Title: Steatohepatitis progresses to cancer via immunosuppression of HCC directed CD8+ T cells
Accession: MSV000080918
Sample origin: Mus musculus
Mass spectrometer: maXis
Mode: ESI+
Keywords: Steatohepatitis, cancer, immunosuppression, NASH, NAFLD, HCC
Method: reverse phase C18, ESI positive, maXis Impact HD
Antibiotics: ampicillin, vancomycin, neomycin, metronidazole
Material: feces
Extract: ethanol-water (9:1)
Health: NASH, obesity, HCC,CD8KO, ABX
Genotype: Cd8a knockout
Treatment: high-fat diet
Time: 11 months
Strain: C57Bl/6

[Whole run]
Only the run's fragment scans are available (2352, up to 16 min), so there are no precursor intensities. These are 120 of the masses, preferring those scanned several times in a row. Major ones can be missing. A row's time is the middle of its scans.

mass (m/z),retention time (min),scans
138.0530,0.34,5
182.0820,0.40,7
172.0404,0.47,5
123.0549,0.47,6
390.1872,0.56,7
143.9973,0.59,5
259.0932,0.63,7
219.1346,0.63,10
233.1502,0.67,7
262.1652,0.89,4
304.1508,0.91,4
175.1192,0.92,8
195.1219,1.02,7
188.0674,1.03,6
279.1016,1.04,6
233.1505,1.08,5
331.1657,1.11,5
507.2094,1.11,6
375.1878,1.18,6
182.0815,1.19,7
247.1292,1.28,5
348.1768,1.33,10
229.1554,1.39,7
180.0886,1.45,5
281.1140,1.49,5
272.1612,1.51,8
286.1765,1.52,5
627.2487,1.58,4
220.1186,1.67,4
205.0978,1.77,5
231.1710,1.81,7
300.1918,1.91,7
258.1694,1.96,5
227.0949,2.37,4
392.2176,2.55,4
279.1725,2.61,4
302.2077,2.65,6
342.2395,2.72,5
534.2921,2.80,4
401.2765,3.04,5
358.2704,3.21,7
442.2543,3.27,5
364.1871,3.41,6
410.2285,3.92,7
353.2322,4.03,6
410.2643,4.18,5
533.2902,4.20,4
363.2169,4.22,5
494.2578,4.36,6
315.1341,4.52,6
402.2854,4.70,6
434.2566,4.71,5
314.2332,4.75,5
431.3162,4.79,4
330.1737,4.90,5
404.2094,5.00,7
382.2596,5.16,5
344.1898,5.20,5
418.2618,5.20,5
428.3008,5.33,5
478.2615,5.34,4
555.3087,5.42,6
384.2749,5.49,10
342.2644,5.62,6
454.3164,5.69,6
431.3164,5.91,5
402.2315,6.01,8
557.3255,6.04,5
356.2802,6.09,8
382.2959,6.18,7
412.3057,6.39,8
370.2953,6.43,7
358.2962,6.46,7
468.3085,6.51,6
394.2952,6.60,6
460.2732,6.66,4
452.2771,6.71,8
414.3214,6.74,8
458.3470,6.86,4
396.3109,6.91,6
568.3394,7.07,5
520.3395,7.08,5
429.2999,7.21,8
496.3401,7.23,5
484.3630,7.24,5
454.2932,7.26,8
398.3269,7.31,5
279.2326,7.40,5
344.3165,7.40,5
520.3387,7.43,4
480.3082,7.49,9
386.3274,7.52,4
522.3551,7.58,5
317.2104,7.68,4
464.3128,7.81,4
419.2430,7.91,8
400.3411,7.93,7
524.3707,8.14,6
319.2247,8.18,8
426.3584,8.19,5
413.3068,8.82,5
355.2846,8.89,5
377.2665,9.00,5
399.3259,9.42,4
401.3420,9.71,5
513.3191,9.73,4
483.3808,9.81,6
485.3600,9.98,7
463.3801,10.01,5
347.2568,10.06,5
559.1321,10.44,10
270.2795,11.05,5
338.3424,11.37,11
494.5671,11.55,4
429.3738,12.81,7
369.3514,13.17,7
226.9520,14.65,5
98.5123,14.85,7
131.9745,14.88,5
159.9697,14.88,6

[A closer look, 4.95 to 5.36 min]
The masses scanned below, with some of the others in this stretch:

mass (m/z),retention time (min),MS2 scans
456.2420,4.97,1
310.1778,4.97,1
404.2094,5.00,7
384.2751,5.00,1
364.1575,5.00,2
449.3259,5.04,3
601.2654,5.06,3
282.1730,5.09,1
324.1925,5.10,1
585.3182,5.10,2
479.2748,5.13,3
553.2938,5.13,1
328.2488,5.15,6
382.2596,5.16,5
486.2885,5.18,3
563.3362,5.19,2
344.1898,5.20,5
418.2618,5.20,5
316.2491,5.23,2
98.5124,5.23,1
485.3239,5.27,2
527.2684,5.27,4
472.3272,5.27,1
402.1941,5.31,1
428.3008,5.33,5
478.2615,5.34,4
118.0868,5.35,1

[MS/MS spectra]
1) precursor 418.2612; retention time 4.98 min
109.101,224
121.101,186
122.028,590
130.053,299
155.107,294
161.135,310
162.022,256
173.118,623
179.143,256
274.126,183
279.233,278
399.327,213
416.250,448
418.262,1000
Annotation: Tentative composition C21H40NO5S+.
Peak assignments: 418.262 C21H40NO5S+ (precursor) | 279.233 C18H31O2+ (C3H9NO3S lost) | 179.143 C12H19O+ | 173.118 C9H17O3+ | 162.022 C5H8NO3S+ | 161.135 C9H21S+ | 155.107 C9H15O2+ | 122.028 C3H8NO2S+ | 121.101 C9H13+ | 109.101 C8H13+

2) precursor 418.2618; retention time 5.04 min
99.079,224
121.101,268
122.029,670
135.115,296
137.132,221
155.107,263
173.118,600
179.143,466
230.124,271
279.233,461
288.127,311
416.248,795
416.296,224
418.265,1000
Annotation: Tentative composition C21H40NO5S+.
Peak assignments: 418.265 C21H40NO5S+ (precursor) | 288.127 C13H22NO4S+ (C8H18O lost) | 279.233 C18H31O2+ (C3H9NO3S lost) | 179.143 C12H19O+ | 173.118 C9H17O3+ | 155.107 C9H15O2+ | 137.132 C10H17+ | 122.029 C3H8NO2S+ | 121.101 C9H13+ | 99.079 C6H11O+

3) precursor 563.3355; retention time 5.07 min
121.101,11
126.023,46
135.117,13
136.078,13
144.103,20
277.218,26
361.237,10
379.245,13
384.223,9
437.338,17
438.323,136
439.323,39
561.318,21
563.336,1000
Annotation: Tentative composition C27H51N2O8S+.
Peak assignments: 563.336 C27H51N2O8S+ (precursor) | 384.223 C20H34NO4S+ (C7H17NO4 lost) | 361.237 C19H37O4S+ | 144.103 C7H14NO2+ | 136.078 C5H14NOS+ | 135.117 C10H15+ | 126.023 C2H8NO3S+ | 121.101 C9H13+
Structure candidates for C27H50N2O8S [M+H]+, most likely first: C[N+](C)(C)CC(CC(=O)[O-])OC(=O)CCCCCCCC=CCCCCCCCC(=O)NCCS(=O)(=O)O (in silico) 0.18 | other 0.82

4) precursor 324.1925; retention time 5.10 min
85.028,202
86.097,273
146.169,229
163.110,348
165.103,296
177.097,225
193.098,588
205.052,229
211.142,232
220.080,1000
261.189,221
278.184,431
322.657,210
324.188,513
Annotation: By mass alone: 86.097 C5H12N+. Often a marker: 86.097 (leucine or isoleucine immonium); isomers are possible. No confident formula. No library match.

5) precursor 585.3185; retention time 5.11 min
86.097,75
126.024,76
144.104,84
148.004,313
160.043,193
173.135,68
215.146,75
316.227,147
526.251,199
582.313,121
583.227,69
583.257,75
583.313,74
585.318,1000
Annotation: By mass alone: 86.097 C5H12N+. Often a marker: 86.097 (leucine or isoleucine immonium); isomers are possible. No confident formula. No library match.

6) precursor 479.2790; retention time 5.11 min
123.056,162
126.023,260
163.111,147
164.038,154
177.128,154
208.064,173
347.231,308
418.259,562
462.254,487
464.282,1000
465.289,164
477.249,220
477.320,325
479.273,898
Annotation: Mass differences fit NH3 to 462.254. No confident formula. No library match.

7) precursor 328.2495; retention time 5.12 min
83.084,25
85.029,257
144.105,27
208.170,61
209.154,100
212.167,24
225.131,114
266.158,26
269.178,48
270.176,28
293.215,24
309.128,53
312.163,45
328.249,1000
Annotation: Tentative composition C18H34NO4+.
Peak assignments: 328.249 C18H34NO4+ (precursor) | 212.167 C12H22NO2+ (C6H12O2 lost) | 209.154 C13H21O2+ (C5H13NO2 lost) | 208.170 C13H22NO+ (C5H12O3 lost) | 85.029 C4H5O2+ | 83.084 C6H11+

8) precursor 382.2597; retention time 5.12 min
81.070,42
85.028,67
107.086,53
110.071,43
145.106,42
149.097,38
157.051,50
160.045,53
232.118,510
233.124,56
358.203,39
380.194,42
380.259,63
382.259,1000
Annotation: Tentative composition C21H36NO5+. A better scan would help confirm this.
Peak assignments: 382.259 C21H36NO5+ (precursor) | 232.118 C10H18NO5+ (C11H18 lost) | 157.051 C7H9O4+ | 149.097 C10H13O+ | 107.086 C8H11+ | 85.028 C4H5O2+ | 81.070 C6H9+

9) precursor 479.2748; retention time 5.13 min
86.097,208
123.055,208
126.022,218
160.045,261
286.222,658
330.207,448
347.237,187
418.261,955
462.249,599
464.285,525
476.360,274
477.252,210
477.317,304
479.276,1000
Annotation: Mass differences fit NH3 to 462.249. By mass alone: 86.097 C5H12N+. Often a marker: 86.097 (leucine or isoleucine immonium); isomers are possible. No confident formula. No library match.

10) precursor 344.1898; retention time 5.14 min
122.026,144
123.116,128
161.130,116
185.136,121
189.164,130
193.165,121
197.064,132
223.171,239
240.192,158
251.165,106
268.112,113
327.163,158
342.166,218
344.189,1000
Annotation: Tentative composition C17H30NO4S+. A better scan would help confirm this.
Peak assignments: 344.189 C17H30NO4S+ (precursor) | 327.163 C17H27O4S+ (NH3 lost) | 251.165 C15H23O3+ (C2H7NOS lost) | 223.171 C14H23O2+ (C3H7NO2S lost) | 197.064 C10H13O2S+ (C7H17NO2 lost) | 189.164 C14H21+ (C3H9NO4S lost) | 185.136 C11H21S+ (C6H9NO4 lost) | 123.116 C9H15+ | 122.026 C3H8NO2S+

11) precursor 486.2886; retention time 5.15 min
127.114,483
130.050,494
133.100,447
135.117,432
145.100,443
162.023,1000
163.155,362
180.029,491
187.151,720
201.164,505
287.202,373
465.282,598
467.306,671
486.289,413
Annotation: Tentative composition C25H44NO6S+. A better scan would help confirm this.
Peak assignments: 486.289 C25H44NO6S+ (precursor) | 201.164 C15H21+ | 187.151 C11H23S+ | 180.029 C8H6NO4+ | 162.023 C5H8NO3S+ | 145.100 C11H13+ | 135.117 C10H15+ | 133.100 C10H13+

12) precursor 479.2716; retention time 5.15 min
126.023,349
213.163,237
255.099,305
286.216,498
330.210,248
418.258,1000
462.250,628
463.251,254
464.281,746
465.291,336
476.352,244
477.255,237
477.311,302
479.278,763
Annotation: No confident formula. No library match.

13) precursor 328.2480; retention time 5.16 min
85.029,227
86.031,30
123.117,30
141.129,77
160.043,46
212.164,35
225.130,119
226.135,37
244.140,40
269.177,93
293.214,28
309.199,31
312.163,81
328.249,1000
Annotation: Tentative composition C18H34NO4+.
Peak assignments: 328.249 C18H34NO4+ (precursor) | 293.214 C18H29O3+ (H2O + NH3 lost) | 269.177 C15H25O4+ (C3H9N lost) | 212.164 C12H22NO2+ (C6H12O2 lost) | 141.129 C9H17O+ (C9H17NO3 lost) | 123.117 C9H15+ | 85.029 C4H5O2+

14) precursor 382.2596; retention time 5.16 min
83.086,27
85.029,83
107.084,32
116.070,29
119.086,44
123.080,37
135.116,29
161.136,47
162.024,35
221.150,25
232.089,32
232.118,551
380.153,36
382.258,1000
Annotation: Tentative composition C21H36NO5+. A better scan would help confirm this.
Peak assignments: 382.258 C21H36NO5+ (precursor) | 232.118 C10H18NO5+ (C11H18 lost) | 135.116 C10H15+ | 123.080 C8H11O+ | 119.086 C9H11+ | 116.070 C5H10NO2+ | 107.084 C8H11+ | 85.029 C4H5O2+ | 83.086 C6H11+

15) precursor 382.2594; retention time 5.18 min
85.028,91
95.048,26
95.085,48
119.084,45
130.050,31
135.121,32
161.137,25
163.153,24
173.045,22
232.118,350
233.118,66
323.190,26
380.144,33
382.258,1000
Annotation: Tentative composition C21H36NO5+. A better scan would help confirm this.
Peak assignments: 382.258 C21H36NO5+ (precursor) | 232.118 C10H18NO5+ (C11H18 lost) | 173.045 C7H9O5+ | 130.050 C5H8NO3+ | 119.084 C9H11+ | 95.085 C7H11+ | 95.048 C6H7O+ | 85.028 C4H5O2+

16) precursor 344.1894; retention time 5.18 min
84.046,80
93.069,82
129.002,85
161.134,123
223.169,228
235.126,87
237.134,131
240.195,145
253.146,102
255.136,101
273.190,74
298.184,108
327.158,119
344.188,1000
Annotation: Tentative composition C17H30NO4S+. A better scan would help confirm this.
Peak assignments: 344.188 C17H30NO4S+ (precursor) | 298.184 C16H28NO2S+ (CH2O2 lost) | 273.190 C15H29O2S+ (C2HNO2 lost) | 240.195 C14H26NO2+ (C3H4O2S lost) | 223.169 C14H23O2+ (C3H7NO2S lost) | 161.134 C12H17+ (C5H13NO4S lost) | 93.069 C7H9+ | 84.046 C4H6NO+

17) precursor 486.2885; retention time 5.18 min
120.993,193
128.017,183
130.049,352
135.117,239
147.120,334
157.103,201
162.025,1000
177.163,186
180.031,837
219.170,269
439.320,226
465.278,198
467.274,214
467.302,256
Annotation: Tentative composition C25H44NO6S+.
Peak assignments: 180.031 C5H10NO4S+ | 177.163 C13H21+ | 157.103 C9H17S+ | 147.120 C8H19S+ | 135.117 C10H15+ | 130.049 C5H8NO3+

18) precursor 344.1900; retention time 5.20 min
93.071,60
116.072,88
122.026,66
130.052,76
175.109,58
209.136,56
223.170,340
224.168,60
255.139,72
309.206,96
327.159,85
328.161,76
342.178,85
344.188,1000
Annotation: Tentative composition C17H30NO4S+. A better scan would help confirm this.

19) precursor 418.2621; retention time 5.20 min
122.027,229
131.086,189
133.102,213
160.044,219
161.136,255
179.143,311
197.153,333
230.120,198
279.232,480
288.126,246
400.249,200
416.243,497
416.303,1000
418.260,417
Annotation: Tentative composition C21H40NO5S+. A better scan would help confirm this.
Peak assignments: 418.260 C21H40NO5S+ (precursor) | 400.249 C21H38NO4S+ (H2O lost) | 288.126 C13H22NO4S+ (C8H18O lost) | 279.232 C18H31O2+ (C3H9NO3S lost) | 230.120 C11H20NO2S+ (C10H20O3 lost) | 197.153 C12H21O2+ | 179.143 C12H19O+ | 161.136 C9H21S+ | 160.044 C6H10NO2S+ | 133.102 C10H13+ | 131.086 C10H11+ | 122.027 C3H8NO2S+

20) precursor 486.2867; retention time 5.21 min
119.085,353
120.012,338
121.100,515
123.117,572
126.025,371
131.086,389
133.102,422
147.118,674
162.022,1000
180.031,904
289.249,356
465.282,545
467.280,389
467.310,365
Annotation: Tentative composition C25H44NO6S+.
Peak assignments: 180.031 C5H10NO4S+ | 162.022 C5H8NO3S+ | 147.118 C11H15+ | 133.102 C10H13+ | 131.086 C10H11+ | 123.117 C9H15+ | 121.100 C9H13+ | 119.085 C9H11+

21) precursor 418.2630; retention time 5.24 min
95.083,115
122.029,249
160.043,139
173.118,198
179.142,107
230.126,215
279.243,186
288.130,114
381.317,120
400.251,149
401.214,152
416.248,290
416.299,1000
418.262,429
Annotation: Tentative composition C21H40NO5S+. A better scan would help confirm this.

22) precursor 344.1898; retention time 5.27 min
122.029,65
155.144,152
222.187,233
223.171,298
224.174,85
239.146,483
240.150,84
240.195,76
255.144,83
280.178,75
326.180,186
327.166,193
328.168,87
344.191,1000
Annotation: Ion C17H30NO4S+, likely [M+H]+ of C17H29NO4S; structure open.
Peak assignments: 344.191 C17H30NO4S+ (precursor) | 327.166 C17H27O4S+ (NH3 lost) | 326.180 C17H28NO3S+ (H2O lost) | 240.195 C14H26NO2+ (C3H4O2S lost) | 239.146 C14H23OS+ (C3H7NO3 lost) | 223.171 C14H23O2+ (C3H7NO2S lost) | 222.187 C14H24NO+ (C3H6O3S lost) | 155.144 C10H19O+ (C7H11NO3S lost)

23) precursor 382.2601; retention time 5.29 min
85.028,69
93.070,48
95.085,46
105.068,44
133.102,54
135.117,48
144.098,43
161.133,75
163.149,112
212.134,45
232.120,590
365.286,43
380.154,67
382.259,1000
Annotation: Tentative composition C21H36NO5+. A better scan would help confirm this.
Peak assignments: 382.259 C21H36NO5+ (precursor) | 232.120 C10H18NO5+ (C11H18 lost) | 163.149 C12H19+ | 161.133 C12H17+ | 135.117 C10H15+ | 133.102 C10H13+ | 95.085 C7H11+ | 93.070 C7H9+ | 85.028 C4H5O2+

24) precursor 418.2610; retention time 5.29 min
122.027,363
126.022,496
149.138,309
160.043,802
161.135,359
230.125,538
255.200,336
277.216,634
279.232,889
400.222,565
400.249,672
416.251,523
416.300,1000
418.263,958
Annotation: Tentative composition C21H40NO5S+. A better scan would help confirm this.
Peak assignments: 418.263 C21H40NO5S+ (precursor) | 400.249 C21H38NO4S+ (H2O lost) | 279.232 C18H31O2+ (C3H9NO3S lost) | 277.216 C18H29O2+ | 161.135 C9H21S+ | 160.043 C6H10NO2S+ | 126.022 C2H8NO3S+ | 122.027 C3H8NO2S+

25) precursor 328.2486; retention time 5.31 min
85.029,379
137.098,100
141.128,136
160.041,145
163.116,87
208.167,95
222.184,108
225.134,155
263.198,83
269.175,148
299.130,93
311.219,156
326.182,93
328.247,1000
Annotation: Tentative composition C18H34NO4+.

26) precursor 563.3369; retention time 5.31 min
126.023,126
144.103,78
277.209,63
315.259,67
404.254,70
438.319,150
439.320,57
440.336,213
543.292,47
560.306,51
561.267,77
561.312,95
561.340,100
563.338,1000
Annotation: Tentative composition C27H51N2O8S+. A better scan would help confirm this.
Peak assignments: 563.338 C27H51N2O8S+ (precursor) | 440.336 C25H46NO5+ (C2H5NO3S lost) | 438.319 C25H44NO5+ (C2H7NO3S lost) | 277.209 C13H29N2O4+ | 144.103 C7H14NO2+ | 126.023 C2H8NO3S+
Structure candidates for C27H50N2O8S [M+H]+, most likely first: C[N+](C)(C)CC(CC(=O)[O-])OC(=O)CCCCCCCC=CCCCCCCCC(=O)NCCS(=O)(=O)O (in silico) 0.11 | other 0.89

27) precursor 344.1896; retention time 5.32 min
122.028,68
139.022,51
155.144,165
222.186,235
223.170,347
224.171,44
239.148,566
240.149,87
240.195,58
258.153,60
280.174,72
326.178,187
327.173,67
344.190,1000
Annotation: Ion C17H30NO4S+, likely [M+H]+ of C17H29NO4S; structure open.
Peak assignments: 344.190 C17H30NO4S+ (precursor) | 326.178 C17H28NO3S+ (H2O lost) | 280.174 C16H26NOS+ (CH2O2 + H2O lost) | 258.153 C13H24NO2S+ (C4H6O2 lost) | 240.195 C14H26NO2+ (C3H4O2S lost) | 239.148 C14H23OS+ (C3H7NO3 lost) | 223.170 C14H23O2+ (C3H7NO2S lost) | 222.186 C14H24NO+ (C3H6O3S lost) | 155.144 C10H19O+ (C7H11NO3S lost) | 139.022 C7H7OS+ | 122.028 C3H8NO2S+

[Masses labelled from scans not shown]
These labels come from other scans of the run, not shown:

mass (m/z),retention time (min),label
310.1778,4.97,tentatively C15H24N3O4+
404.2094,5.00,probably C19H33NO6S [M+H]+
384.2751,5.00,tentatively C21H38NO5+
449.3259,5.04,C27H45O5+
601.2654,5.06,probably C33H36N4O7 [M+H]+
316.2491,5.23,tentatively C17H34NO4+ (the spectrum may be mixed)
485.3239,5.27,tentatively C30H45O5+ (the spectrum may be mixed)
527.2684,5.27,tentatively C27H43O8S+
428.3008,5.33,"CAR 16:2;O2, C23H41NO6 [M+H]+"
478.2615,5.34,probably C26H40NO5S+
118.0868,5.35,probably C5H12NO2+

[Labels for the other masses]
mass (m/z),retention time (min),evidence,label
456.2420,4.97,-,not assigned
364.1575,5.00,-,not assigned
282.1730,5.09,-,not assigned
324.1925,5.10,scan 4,not assigned
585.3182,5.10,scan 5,not assigned
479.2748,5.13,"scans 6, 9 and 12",not assigned
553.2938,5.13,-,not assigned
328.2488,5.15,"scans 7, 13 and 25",tentatively C18H34NO4+
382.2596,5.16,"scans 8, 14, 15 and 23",tentatively C21H36NO5+
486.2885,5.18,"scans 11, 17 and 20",tentatively C25H44NO6S+
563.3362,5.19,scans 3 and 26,tentatively C27H51N2O8S+
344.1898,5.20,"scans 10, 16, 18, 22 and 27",probably C17H29NO4S [M+H]+
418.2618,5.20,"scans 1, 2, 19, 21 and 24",tentatively C21H40NO5S+
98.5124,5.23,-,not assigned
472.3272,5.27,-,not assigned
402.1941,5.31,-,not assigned